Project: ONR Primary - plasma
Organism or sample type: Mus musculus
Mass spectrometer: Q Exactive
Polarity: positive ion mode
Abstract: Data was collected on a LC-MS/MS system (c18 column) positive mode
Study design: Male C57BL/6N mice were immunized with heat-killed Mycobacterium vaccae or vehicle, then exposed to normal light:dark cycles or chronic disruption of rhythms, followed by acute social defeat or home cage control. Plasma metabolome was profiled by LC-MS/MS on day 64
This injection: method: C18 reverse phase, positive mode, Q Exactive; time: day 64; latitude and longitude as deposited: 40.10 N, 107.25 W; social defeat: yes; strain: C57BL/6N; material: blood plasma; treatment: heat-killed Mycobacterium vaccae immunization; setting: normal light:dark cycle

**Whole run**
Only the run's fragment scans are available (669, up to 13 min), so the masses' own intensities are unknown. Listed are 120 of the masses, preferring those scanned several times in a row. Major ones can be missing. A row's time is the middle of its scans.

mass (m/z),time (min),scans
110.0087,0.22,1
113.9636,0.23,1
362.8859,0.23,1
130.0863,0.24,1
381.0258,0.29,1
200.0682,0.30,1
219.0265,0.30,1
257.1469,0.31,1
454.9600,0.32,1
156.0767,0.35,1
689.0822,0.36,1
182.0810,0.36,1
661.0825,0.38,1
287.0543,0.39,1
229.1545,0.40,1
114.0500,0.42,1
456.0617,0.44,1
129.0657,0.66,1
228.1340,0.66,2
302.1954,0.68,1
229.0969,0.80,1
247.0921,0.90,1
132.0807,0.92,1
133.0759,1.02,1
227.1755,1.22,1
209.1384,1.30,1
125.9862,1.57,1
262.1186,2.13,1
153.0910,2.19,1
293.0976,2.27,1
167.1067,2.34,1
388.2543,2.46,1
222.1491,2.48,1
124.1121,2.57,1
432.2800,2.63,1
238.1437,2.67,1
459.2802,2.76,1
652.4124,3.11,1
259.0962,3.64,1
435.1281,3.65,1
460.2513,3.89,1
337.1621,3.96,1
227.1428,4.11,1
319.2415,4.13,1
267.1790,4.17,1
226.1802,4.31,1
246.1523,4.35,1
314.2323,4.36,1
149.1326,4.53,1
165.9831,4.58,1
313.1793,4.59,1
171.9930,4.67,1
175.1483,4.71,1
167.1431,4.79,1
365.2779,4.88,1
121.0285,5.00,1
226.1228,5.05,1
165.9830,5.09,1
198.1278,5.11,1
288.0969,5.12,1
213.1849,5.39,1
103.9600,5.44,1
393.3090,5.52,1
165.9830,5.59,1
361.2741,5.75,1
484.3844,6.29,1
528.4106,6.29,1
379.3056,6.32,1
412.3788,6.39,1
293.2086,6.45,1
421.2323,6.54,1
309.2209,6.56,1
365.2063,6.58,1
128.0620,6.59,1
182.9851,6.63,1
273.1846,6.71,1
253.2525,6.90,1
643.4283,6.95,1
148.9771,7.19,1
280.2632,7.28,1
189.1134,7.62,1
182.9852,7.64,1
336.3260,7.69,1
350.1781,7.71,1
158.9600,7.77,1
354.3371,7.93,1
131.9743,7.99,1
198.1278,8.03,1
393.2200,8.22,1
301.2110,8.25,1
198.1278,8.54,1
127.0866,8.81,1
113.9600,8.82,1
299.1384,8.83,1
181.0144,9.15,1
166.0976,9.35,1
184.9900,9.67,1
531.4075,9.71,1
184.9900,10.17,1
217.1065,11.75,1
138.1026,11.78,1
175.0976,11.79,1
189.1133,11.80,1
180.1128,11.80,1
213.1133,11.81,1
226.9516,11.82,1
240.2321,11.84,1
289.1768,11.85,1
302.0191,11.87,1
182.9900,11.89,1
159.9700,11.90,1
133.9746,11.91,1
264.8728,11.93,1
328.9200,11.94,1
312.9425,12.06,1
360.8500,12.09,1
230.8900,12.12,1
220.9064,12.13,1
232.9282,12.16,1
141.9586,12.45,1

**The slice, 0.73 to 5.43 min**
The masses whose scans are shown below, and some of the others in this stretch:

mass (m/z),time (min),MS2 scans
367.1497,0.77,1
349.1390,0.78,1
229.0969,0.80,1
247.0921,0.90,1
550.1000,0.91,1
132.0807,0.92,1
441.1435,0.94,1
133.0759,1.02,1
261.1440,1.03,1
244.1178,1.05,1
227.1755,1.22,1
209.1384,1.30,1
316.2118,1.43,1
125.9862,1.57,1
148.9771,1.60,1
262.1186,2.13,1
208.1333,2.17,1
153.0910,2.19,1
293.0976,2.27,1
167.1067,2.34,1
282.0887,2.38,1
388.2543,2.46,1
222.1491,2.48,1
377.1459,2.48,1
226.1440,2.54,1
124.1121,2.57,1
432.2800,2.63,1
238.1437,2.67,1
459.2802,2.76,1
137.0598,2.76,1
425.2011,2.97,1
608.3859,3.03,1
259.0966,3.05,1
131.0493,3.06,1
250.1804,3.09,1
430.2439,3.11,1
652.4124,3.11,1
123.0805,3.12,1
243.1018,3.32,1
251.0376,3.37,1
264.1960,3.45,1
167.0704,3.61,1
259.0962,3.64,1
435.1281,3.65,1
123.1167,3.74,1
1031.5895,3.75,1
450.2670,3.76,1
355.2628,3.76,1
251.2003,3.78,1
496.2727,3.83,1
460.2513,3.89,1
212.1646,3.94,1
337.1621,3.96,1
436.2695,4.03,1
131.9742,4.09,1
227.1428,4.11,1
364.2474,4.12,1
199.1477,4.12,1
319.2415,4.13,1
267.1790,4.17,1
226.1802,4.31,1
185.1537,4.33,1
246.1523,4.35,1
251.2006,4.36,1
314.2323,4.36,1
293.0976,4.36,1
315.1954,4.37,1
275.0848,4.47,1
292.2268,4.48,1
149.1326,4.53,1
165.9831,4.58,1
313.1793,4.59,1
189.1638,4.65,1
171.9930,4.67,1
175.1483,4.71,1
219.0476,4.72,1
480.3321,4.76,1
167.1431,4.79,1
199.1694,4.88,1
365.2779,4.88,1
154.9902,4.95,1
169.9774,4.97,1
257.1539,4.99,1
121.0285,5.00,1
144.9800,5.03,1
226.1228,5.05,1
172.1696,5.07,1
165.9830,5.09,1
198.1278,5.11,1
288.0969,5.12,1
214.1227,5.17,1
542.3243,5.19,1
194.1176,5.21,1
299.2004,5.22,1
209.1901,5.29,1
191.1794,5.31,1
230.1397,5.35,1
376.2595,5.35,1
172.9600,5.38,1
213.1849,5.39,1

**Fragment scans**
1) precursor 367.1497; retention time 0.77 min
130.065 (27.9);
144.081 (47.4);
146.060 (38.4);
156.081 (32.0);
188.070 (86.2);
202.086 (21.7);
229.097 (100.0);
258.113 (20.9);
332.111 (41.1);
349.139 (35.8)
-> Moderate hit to 1-beta-D-Glucopyranosyl-L-tryptophan, NC(Cc1cn(C2OC(CO)C(O)C(O)C2O)c2ccccc12)C(=O)O; C17H22N2O7 as [M+H]+. The formula is firmer than the structure. Compound class: Nucleoside and nucleotide analogues.
Annotated peaks:
332.111 = C17H18NO6+
258.113 = C15H16NO3+
229.097 = C13H13N2O2+
202.086 = C12H12NO2+
188.070 = C11H10NO2+
156.081 = C11H10N+
146.060 = C9H8NO+
144.081 = C10H10N+
130.065 = C9H8N+

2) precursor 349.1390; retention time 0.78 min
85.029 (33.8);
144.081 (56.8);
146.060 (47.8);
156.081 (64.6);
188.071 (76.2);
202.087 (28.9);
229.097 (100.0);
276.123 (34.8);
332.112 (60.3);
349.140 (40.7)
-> Comes out with scan 1, and the two masses fit one molecule, C17H22N2O7, as [M+H]+ there and [M+H-H2O]+ here. The ion is then C17H21N2O6+.
Annotated peaks:
349.140 = precursor
332.112 = C17H18NO6+
276.123 = C15H18NO4+
229.097 = C13H13N2O2+
202.087 = C12H12NO2+
188.071 = C11H10NO2+
156.081 = C11H10N+
146.060 = C9H8NO+
144.081 = C10H10N+
85.029 = C4H5O2+

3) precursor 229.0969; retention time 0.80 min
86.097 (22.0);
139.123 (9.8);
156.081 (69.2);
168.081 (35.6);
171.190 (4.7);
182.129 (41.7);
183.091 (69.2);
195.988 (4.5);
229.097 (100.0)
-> Ion formula C13H13N2O2+; adduct and structure open. (p = 1.00).
Chance of each structure for C13H12N2O2 [M+H]+:
1,2,3,4-tetrahydroazepino[4,5-b]indole-2-carboxylic acid, O=C(O)C1CC2=c3ccccc3=NC2=CCN1 (24%)
CC1=NC(C(=O)O)Cc2c1[nH]c1ccccc21 (22%)
1,4,10,10a-tetrahydrophenazine-1-carboxylic acid, O=C(O)C1C=CCC2=Nc3ccccc3NC21 (12%)
none of these (42%)
Annotated peaks:
229.097 = precursor
183.091 = C12H11N2+
168.081 = C12H10N+
156.081 = C11H10N+

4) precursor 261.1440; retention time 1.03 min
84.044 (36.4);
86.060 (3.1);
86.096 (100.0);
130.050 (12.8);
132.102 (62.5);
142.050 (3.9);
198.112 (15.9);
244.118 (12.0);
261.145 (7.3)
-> Level 2: gamma-Glutamylleucine | C11H20N2O5 | [M+H]+ | CC(C)CC(N=C(O)CCC(N)C(=O)O)C(=O)O A positional isomer or stereoisomer could give the same spectrum. Compound class: Carboxylic acids and derivatives.
Annotated peaks:
261.145 = precursor
244.118 = C11H18NO5+
198.112 = C10H16NO3+
142.050 = C6H8NO3+
132.102 = C6H14NO2+
130.050 = C5H8NO3+
86.096 = C5H12N+
86.060 = C4H8NO+
84.044 = C4H6NO+

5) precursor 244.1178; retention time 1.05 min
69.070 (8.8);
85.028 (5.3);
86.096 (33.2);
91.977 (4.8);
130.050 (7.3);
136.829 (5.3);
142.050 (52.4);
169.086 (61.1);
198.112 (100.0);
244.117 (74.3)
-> Elutes with scan 4, and together they fit one molecule, C11H20N2O5, as [M+H]+ there and [M+H-NH3]+ here. The ion is then C11H18NO5+.
Chance of each structure for C11H17NO5 [M+H]+:
CC(C)CC(C(=O)O)N1CC(C(=O)O)CC1=O (37%)
CCC(C)C(C(=O)O)N1CC(C(=O)O)CC1=O (5%)
none of these (58%)
Annotated peaks:
244.117 = precursor
198.112 = C10H16NO3+
169.086 = C9H13O3+
142.050 = C6H8NO3+
130.050 = C5H8NO3+
86.096 = C5H12N+
85.028 = C4H5O2+
69.070 = C5H9+

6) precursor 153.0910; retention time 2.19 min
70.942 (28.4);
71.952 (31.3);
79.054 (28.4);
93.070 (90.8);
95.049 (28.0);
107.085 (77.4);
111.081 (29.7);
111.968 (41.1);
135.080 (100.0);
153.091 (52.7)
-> Ion formula C9H13O2+; adduct and structure open. (p = 1.00).
Annotated peaks:
153.091 = precursor
135.080 = C9H11O+
111.081 = C7H11O+
107.085 = C8H11+
95.049 = C6H7O+
93.070 = C7H9+
79.054 = C6H7+

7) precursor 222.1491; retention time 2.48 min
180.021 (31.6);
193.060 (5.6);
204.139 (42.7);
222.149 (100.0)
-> Ion formula C13H20NO2+; adduct and structure open. (p = 0.94).
Annotated peaks:
222.149 = precursor
204.139 = C13H18NO+

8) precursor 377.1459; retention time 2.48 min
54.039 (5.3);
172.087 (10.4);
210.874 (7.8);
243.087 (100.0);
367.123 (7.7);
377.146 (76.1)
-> [M+H]+ of C17H20N4O6: Riboflavin, Cc1cc2nc3c(=O)[nH]c(=O)nc-3n(CC(O)C(O)C(O)CO)c2cc1C, or an isomer much like it. (p = 0.91). Likely class: Pteridines and derivatives.
Chance of each structure for C17H20N4O6 [M+H]+:
Riboflavin, Cc1cc2nc3c(=O)[nH]c(=O)nc-3n(CC(O)C(O)C(O)CO)c2cc1C (44%)
Cc1ccc2nc3c(=O)[nH]c(=O)nc-3n(CC(O)C(O)C(O)CO)c2c1C (9%)
Cc1ccc2c(nc3c(=O)[nH]c(=O)nc-3n2CC(O)C(O)C(O)CO)c1C (8%)
none of these (39%)
Annotated peaks:
377.146 = precursor
172.087 = C10H10N3+

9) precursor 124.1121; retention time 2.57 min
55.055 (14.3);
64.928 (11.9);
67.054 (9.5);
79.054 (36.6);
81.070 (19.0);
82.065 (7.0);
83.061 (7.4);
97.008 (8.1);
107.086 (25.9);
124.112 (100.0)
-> Ion formula C8H14N+; adduct and structure open. (p = 0.95).
Annotated peaks:
124.112 = precursor
107.086 = C8H11+
82.065 = C5H8N+
81.070 = C6H9+
79.054 = C6H7+
67.054 = C5H7+
55.055 = C4H7+

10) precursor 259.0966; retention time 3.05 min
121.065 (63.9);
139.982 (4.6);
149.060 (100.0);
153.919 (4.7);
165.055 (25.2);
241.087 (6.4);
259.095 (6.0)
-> [M+H]+ of C15H14O4: O-Desmethylangolensin, CC(C(=O)c1ccc(O)cc1O)c1ccc(O)cc1, or an isomer much like it. (p = 0.96). Likely class: Stilbenes.
Chance of each structure for C15H14O4 [M+H]+:
O-Desmethylangolensin, CC(C(=O)c1ccc(O)cc1O)c1ccc(O)cc1 (48%)
none of these (52%)
Annotated peaks:
259.095 = precursor
241.087 = C15H13O3+
165.055 = C9H9O3+
149.060 = C9H9O2+
121.065 = C8H9O+

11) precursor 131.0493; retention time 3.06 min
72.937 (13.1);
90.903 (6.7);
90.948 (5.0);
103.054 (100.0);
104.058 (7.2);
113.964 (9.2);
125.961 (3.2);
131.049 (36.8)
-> Likely formula C9H6O ([M+H]+, ion C9H7O+). (p = 0.84).
Chance of each structure for C9H8O2 [M+H-H2O]+:
Cinnamic acid, O=C(O)C=Cc1ccccc1 (15%)
none of these (85%)
Annotated peaks:
131.049 = precursor
103.054 = C8H7+

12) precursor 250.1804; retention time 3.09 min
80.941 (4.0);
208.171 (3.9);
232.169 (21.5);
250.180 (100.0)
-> Ion formula C15H24NO2+; adduct and structure open. (p = 0.91).
Annotated peaks:
250.180 = precursor
232.169 = C15H22NO+

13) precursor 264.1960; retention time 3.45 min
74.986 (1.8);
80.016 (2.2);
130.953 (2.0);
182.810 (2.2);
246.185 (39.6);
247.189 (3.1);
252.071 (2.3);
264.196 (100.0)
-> Ion formula C16H26NO2+; adduct and structure open. (p = 0.96).
Chance of each structure for C16H25NO2 [M+H]+:
Fawcettimine, CC1CC2CC(=O)C3CCCN4CCCC23C4(O)C1 (16%)
Lycodoline, CC1CC2CC(=O)C3CCCN4CCCC2(O)C34C1 (11%)
CC1CC2CC3OC24C(O)CCN2CCCC3C24C1 (8%)
none of these (65%)
Annotated peaks:
264.196 = precursor
246.185 = C16H24NO+

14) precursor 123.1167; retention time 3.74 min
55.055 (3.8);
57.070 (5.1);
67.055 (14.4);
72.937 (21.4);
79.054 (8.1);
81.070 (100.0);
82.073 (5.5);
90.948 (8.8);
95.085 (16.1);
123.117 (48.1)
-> Ion formula C9H15+; adduct and structure open. (p = 1.00).
Annotated peaks:
123.117 = precursor
95.085 = C7H11+
81.070 = C6H9+
79.054 = C6H7+
67.055 = C5H7+
57.070 = C4H9+

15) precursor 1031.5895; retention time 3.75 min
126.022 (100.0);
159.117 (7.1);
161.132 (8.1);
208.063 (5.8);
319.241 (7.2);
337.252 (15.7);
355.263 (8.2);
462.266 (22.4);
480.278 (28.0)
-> Ion formula C52H91N2O14S2+; adduct and structure open. (p = 1.00). Likely class: Steroids and steroid derivatives.
Annotated peaks:
480.278 = C26H42NO5S+
462.266 = C26H40NO4S+
355.263 = C24H35O2+
208.063 = C7H14NO4S+
161.132 = C12H17+
159.117 = C12H15+
126.022 = C2H8NO3S+

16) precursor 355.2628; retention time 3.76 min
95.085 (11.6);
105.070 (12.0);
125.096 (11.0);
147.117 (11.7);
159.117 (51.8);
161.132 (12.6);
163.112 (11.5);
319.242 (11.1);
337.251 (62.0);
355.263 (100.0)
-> Ion formula C24H35O2+; adduct and structure open. (p = 1.00). Likely class: Steroids and steroid derivatives.
Annotated peaks:
355.263 = precursor
337.251 = C24H33O+
319.242 = C24H31+
163.112 = C11H15O+
161.132 = C12H17+
159.117 = C12H15+
147.117 = C11H15+
125.096 = C8H13O+
105.070 = C8H9+
95.085 = C7H11+

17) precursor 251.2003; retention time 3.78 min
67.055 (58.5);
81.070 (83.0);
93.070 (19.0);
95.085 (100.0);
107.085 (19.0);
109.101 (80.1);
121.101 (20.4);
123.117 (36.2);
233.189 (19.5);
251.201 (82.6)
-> Ion formula C16H27O2+; adduct and structure open. (p = 1.00). Likely class: Fatty Acyls.
Annotated peaks:
251.201 = precursor
233.189 = C16H25O+
123.117 = C9H15+
121.101 = C9H13+
109.101 = C8H13+
107.085 = C8H11+
95.085 = C7H11+
93.070 = C7H9+
81.070 = C6H9+
67.055 = C5H7+

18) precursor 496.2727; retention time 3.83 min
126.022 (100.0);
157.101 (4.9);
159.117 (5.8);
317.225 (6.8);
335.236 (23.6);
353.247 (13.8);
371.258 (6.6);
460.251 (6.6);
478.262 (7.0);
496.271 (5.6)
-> Likely formula C26H41NO6S ([M+H]+, ion C26H42NO6S+). (p = 0.84). Likely class: Steroids and steroid derivatives.
Annotated peaks:
496.271 = precursor
478.262 = C26H40NO5S+
460.251 = C26H38NO4S+
371.258 = C24H35O3+
353.247 = C24H33O2+
335.236 = C24H31O+
317.225 = C24H29+
159.117 = C12H15+
157.101 = C12H13+
126.022 = C2H8NO3S+

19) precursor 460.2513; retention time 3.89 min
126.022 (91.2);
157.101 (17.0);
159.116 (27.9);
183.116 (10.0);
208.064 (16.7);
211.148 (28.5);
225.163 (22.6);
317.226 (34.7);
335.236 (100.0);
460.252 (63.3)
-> Elutes with scan 18, and the two masses fit one molecule, C26H41NO6S, as [M+H]+ there and [M+H-2H2O]+ here. That would make the ion C26H38NO4S+.
Annotated peaks:
460.252 = precursor
335.236 = C24H31O+
317.226 = C24H29+
225.163 = C17H21+
211.148 = C16H19+
208.064 = C7H14NO4S+
183.116 = C14H15+
159.116 = C12H15+
157.101 = C12H13+
126.022 = C2H8NO3S+

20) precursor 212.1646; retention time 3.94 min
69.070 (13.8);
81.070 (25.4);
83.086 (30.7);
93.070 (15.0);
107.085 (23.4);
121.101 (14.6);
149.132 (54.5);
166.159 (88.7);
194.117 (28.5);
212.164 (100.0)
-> Ion formula C12H22NO2+; adduct and structure open. (p = 1.00).
Annotated peaks:
212.164 = precursor
166.159 = C11H20N+
149.132 = C11H17+
121.101 = C9H13+
107.085 = C8H11+
93.070 = C7H9+
83.086 = C6H11+
81.070 = C6H9+
69.070 = C5H9+

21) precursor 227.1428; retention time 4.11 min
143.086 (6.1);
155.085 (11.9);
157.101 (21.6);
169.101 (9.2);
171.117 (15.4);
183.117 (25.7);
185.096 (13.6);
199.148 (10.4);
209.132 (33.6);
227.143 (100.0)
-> Ion formula C16H19O+; adduct and structure open. (p = 1.00).
Annotated peaks:
227.143 = precursor
209.132 = C16H17+
199.148 = C15H19+
185.096 = C13H13O+
183.117 = C14H15+
171.117 = C13H15+
169.101 = C13H13+
157.101 = C12H13+
155.085 = C12H11+
143.086 = C11H11+

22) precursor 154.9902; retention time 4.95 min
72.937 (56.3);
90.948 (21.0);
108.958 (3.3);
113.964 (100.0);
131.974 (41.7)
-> Likely inorganic or metal-containing ion. (p = 0.80)

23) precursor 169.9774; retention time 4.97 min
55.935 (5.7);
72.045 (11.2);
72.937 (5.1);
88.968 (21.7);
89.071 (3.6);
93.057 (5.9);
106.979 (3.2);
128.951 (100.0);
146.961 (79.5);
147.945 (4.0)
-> Likely inorganic or metal-containing ion. (p = 0.80)

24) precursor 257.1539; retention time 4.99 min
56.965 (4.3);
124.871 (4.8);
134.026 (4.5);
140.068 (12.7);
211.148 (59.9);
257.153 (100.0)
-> Likely formula C17H20O2 ([M+H]+, ion C17H21O2+). (p = 0.71).
Chance of each structure for C17H20O2 [M+H]+:
3-phenyladamantane-1-carboxylic acid, O=C(O)C12CC3CC(C1)CC(c1ccccc1)(C3)C2 (22%)
6-benzyltricyclo[3.3.1.03,7]nonane-3-carboxylic acid, O=C(O)C12CC3CC(C1)C(Cc1ccccc1)C2C3 (7%)
3-(2,4,6-trimethylphenyl)-1-oxaspiro[4.4]non-3-en-2-one, Cc1cc(C)c(C2=CC3(CCCC3)OC2=O)c(C)c1 (5%)
none of these (66%)
Annotated peaks:
257.153 = precursor
211.148 = C16H19+

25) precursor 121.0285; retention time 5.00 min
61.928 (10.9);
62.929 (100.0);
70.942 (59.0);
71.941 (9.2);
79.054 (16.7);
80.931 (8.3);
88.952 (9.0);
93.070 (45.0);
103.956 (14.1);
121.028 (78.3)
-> Ion formula C7H5O2+; adduct and structure open. Much of the strong signal is not assigned to this ion.

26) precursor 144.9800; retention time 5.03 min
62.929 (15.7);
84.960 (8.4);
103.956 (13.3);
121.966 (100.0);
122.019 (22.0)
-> Likely inorganic or metal-containing ion. (p = 0.80)

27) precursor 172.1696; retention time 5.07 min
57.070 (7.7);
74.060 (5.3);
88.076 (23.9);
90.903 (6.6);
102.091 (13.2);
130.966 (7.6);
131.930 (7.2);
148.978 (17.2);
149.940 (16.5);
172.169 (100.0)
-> Ion formula C10H22NO+; adduct and structure open. A better scan would help confirm this.

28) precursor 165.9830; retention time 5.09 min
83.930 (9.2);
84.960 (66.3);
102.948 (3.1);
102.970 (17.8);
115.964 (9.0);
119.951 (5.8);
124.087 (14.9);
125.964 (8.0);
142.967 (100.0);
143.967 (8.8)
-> Likely inorganic or metal-containing ion. (p = 0.80)

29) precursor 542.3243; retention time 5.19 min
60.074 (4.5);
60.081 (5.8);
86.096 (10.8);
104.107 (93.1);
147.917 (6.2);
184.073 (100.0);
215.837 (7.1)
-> LPC 20:5, C28H48NO7P, [M+H]+; lysophosphatidylcholine by its class-specific fragments.
Annotated peaks:
184.073 = C5H15NO4P+
104.107 = C5H14NO+
86.096 = C5H12N+
60.081 = C3H10N+

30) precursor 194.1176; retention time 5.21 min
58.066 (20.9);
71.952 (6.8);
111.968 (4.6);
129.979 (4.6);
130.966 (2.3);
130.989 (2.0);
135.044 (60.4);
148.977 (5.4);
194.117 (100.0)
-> Likely formula C11H16NO2 ([M]+, ion C11H16NO2+). (p = 0.79).
Chance of each structure for C11H16NO2 [M]+:
(4-carboxyphenyl)methyl-trimethylazanium, C[N+](C)(C)Cc1ccc(C(=O)O)cc1 (48%)
(3-carboxyphenyl)methyl-trimethylazanium, C[N+](C)(C)Cc1cccc(C(=O)O)c1 (3%)
none of these (49%)
Annotated peaks:
194.117 = precursor
135.044 = C8H7O2+
58.066 = C3H8N+

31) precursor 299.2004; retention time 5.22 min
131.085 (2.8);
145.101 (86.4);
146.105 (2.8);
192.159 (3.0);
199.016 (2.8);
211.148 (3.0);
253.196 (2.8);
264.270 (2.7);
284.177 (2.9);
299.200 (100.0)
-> Best ion formula, uncertain: C20H27O2+. (p = 0.81).
Annotated peaks:
299.200 = precursor
145.101 = C11H13+

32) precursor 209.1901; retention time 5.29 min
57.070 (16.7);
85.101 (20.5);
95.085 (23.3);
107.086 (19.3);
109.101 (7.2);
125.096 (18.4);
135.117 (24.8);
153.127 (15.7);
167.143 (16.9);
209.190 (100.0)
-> Ion formula C14H25O+; adduct and structure open. (p = 1.00).
Annotated peaks:
209.190 = precursor
167.143 = C11H19O+
153.127 = C10H17O+
135.117 = C10H15+
125.096 = C8H13O+
109.101 = C8H13+
107.086 = C8H11+
95.085 = C7H11+
85.101 = C6H13+
57.070 = C4H9+

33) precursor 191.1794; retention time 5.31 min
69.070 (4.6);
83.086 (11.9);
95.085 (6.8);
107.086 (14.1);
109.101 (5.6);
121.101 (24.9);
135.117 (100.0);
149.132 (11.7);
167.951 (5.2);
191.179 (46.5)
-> Ion formula C14H23+; adduct and structure open. (p = 1.00).
Annotated peaks:
191.179 = precursor
149.132 = C11H17+
135.117 = C10H15+
121.101 = C9H13+
109.101 = C8H13+
107.086 = C8H11+
95.085 = C7H11+
83.086 = C6H11+
69.070 = C5H9+

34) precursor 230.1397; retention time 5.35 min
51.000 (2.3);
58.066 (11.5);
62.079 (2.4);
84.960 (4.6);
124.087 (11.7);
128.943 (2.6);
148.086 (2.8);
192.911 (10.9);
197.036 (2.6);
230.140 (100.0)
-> Fragments with one fitting formula: 148.086 C8H10N3+, 124.087 C6H10N3+, 58.066 C3H8N+. No formula scored well. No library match.

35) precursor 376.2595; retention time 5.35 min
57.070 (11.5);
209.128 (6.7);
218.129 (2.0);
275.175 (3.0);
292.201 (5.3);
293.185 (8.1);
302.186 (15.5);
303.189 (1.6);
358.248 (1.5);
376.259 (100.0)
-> [M+H]+ of C21H33N3O3, probably CC(C)(C)C(=O)Nc1cc(NC(=O)C(C)(C)C)cc(NC(=O)C(C)(C)C)c1. (p = 0.76). Likely class: Benzene and substituted derivatives.
Chance of each structure for C21H33N3O3 [M+H]+:
CC(C)(C)C(=O)Nc1cc(NC(=O)C(C)(C)C)cc(NC(=O)C(C)(C)C)c1 (76%)
none of these (24%)
Annotated peaks:
376.259 = precursor
358.248 = C21H32N3O2+
302.186 = C17H24N3O2+
293.185 = C16H25N2O3+
292.201 = C16H26N3O2+ from *Nc1cc(NC(=O)C(C)(C)C)cc(NC(=O)C(C)(C)C)c1
275.175 = C16H23N2O2+ from *c1cc(NC(=O)C(C)(C)C)cc(NC(=O)C(C)(C)C)c1
218.129 = C12H16N3O+
209.128 = C11H17N2O2+
57.070 = C4H9+ from *C(C)(C)C

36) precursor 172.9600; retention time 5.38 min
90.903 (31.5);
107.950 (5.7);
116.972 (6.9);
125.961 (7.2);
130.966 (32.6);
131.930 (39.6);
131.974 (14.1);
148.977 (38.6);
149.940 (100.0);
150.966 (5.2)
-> Likely inorganic or metal-containing ion. (p = 0.80)

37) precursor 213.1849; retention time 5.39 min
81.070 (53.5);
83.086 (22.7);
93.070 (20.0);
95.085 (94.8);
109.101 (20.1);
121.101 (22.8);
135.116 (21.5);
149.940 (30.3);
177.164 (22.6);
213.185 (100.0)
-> Likely formula C13H24O2 ([M+H]+, ion C13H25O2+). (p = 0.90).
Annotated peaks:
213.185 = precursor
177.164 = C13H21+
135.116 = C10H15+
109.101 = C8H13+
95.085 = C7H11+
93.070 = C7H9+
83.086 = C6H11+
81.070 = C6H9+

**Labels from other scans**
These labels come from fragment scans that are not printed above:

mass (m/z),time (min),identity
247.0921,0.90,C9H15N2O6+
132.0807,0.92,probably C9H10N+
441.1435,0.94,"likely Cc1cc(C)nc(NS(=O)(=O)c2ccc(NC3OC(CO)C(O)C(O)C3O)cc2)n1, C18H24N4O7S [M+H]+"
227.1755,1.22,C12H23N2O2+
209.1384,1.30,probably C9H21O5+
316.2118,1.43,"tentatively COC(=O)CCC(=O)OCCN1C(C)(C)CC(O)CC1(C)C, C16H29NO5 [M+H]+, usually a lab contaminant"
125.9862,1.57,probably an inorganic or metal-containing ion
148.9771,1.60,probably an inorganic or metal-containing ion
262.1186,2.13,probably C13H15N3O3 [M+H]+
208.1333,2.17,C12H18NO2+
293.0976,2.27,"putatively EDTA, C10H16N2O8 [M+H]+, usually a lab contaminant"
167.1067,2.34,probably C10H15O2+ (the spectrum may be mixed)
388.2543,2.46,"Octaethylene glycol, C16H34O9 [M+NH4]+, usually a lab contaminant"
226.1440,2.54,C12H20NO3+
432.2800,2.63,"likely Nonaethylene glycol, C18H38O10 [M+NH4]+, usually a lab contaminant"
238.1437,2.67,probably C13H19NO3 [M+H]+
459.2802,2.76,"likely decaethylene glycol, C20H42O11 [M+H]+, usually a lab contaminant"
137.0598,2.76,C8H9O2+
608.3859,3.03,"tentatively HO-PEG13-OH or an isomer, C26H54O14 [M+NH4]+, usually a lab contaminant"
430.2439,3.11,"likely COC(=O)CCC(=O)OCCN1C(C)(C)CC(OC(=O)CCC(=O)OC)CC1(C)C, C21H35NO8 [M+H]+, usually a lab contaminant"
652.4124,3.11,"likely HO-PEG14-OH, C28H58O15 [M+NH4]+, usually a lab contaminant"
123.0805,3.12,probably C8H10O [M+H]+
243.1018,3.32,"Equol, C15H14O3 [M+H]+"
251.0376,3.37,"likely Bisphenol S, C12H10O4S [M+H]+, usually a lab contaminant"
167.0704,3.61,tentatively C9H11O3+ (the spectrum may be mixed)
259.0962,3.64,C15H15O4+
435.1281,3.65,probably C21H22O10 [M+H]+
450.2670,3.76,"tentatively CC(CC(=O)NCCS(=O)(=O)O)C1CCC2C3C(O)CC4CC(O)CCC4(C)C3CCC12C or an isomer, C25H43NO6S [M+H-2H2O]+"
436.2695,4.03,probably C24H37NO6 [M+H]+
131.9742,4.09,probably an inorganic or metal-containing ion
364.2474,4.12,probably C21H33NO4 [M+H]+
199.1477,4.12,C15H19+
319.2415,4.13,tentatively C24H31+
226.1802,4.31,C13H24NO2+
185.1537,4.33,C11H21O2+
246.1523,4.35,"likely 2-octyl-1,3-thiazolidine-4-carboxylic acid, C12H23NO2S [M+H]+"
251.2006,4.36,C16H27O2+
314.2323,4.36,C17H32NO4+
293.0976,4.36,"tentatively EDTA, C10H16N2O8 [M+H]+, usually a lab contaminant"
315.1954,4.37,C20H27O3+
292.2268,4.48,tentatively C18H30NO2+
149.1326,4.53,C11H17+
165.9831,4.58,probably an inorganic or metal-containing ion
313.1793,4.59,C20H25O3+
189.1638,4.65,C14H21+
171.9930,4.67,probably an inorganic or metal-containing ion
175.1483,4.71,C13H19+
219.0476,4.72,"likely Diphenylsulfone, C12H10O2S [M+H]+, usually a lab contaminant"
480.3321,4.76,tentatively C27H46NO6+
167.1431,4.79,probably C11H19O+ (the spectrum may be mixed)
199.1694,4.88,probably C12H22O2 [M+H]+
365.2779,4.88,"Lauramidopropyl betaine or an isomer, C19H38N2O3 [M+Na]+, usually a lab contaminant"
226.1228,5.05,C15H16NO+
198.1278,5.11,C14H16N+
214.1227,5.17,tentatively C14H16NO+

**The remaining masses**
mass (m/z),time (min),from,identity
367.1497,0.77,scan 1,"tentatively 1-beta-D-Glucopyranosyl-L-tryptophan or an isomer, C17H22N2O7 [M+H]+"
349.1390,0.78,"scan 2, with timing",probably [M+H-H2O]+ of the molecule that gives 367.1497 (tentatively 1-beta-D-Glucopyranosyl-L-tryptophan or an isomer)
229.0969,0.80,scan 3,C13H13N2O2+
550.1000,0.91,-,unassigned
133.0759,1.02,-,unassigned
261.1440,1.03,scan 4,"putatively gamma-Glutamylleucine or an isomer, C11H20N2O5 [M+H]+"
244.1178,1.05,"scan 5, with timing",probably [M+H-NH3]+ of the molecule that gives 261.1440 (putatively gamma-Glutamylleucine or an isomer)
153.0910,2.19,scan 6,C9H13O2+
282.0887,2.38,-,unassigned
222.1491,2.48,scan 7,C13H20NO2+
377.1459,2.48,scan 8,"Riboflavin or an isomer, C17H20N4O6 [M+H]+"
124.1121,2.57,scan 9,C8H14N+
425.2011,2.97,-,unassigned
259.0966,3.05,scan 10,"O-Desmethylangolensin or an isomer, C15H14O4 [M+H]+"
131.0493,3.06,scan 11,probably C9H6O [M+H]+
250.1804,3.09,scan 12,C15H24NO2+
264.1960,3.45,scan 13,C16H26NO2+
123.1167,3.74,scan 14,C9H15+
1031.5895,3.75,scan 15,C52H91N2O14S2+
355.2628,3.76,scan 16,C24H35O2+
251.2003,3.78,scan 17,C16H27O2+
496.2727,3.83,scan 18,probably C26H41NO6S [M+H]+
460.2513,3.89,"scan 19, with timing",probably [M+H-2H2O]+ of the molecule that gives 496.2727 (C26H41NO6S)
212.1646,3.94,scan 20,C12H22NO2+
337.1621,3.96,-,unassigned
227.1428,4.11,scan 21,C16H19O+
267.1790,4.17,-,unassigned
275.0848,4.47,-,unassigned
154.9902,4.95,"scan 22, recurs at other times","probably an inorganic or metal-containing ion (perhaps background, or a peak's tail)"
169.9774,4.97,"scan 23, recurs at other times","probably an inorganic or metal-containing ion (perhaps background, or a peak's tail)"
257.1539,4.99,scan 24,probably C17H20O2 [M+H]+
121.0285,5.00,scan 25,probably C7H5O2+ (the spectrum may be mixed)
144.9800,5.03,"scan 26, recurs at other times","probably an inorganic or metal-containing ion (perhaps background, or a peak's tail)"
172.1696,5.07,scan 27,probably C10H22NO+
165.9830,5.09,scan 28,probably an inorganic or metal-containing ion
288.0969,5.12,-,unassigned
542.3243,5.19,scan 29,"LPC 20:5, C28H48NO7P [M+H]+"
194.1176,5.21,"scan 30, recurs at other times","probably C11H16NO2 [M]+ (perhaps background, or a peak's tail)"
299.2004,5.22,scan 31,tentatively C20H27O2+
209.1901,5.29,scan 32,C14H25O+
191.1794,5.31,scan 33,C14H23+
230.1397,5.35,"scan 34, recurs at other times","unassigned (perhaps background, or a peak's tail)"
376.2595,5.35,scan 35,"likely CC(C)(C)C(=O)Nc1cc(NC(=O)C(C)(C)C)cc(NC(=O)C(C)(C)C)c1, C21H33N3O3 [M+H]+, usually a lab contaminant"
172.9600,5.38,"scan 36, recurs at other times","probably an inorganic or metal-containing ion (perhaps background, or a peak's tail)"
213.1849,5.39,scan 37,probably C13H24O2 [M+H]+

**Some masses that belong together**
- At 0.77 min, 2 masses probably come from one molecule, tentatively 1-beta-D-Glucopyranosyl-L-tryptophan or an isomer (C17H22N2O7): 367.1497 [M+H]+ and 349.1390 [M+H-H2O]+.
- At 1.03 min, 2 masses probably come from one molecule, putatively gamma-Glutamylleucine or an isomer (C11H20N2O5): 261.1440 [M+H]+ and 244.1178 [M+H-NH3]+.
- At 3.83 min, 2 masses probably come from one molecule, C26H41NO6S: 496.2727 [M+H]+ and 460.2513 [M+H-2H2O]+.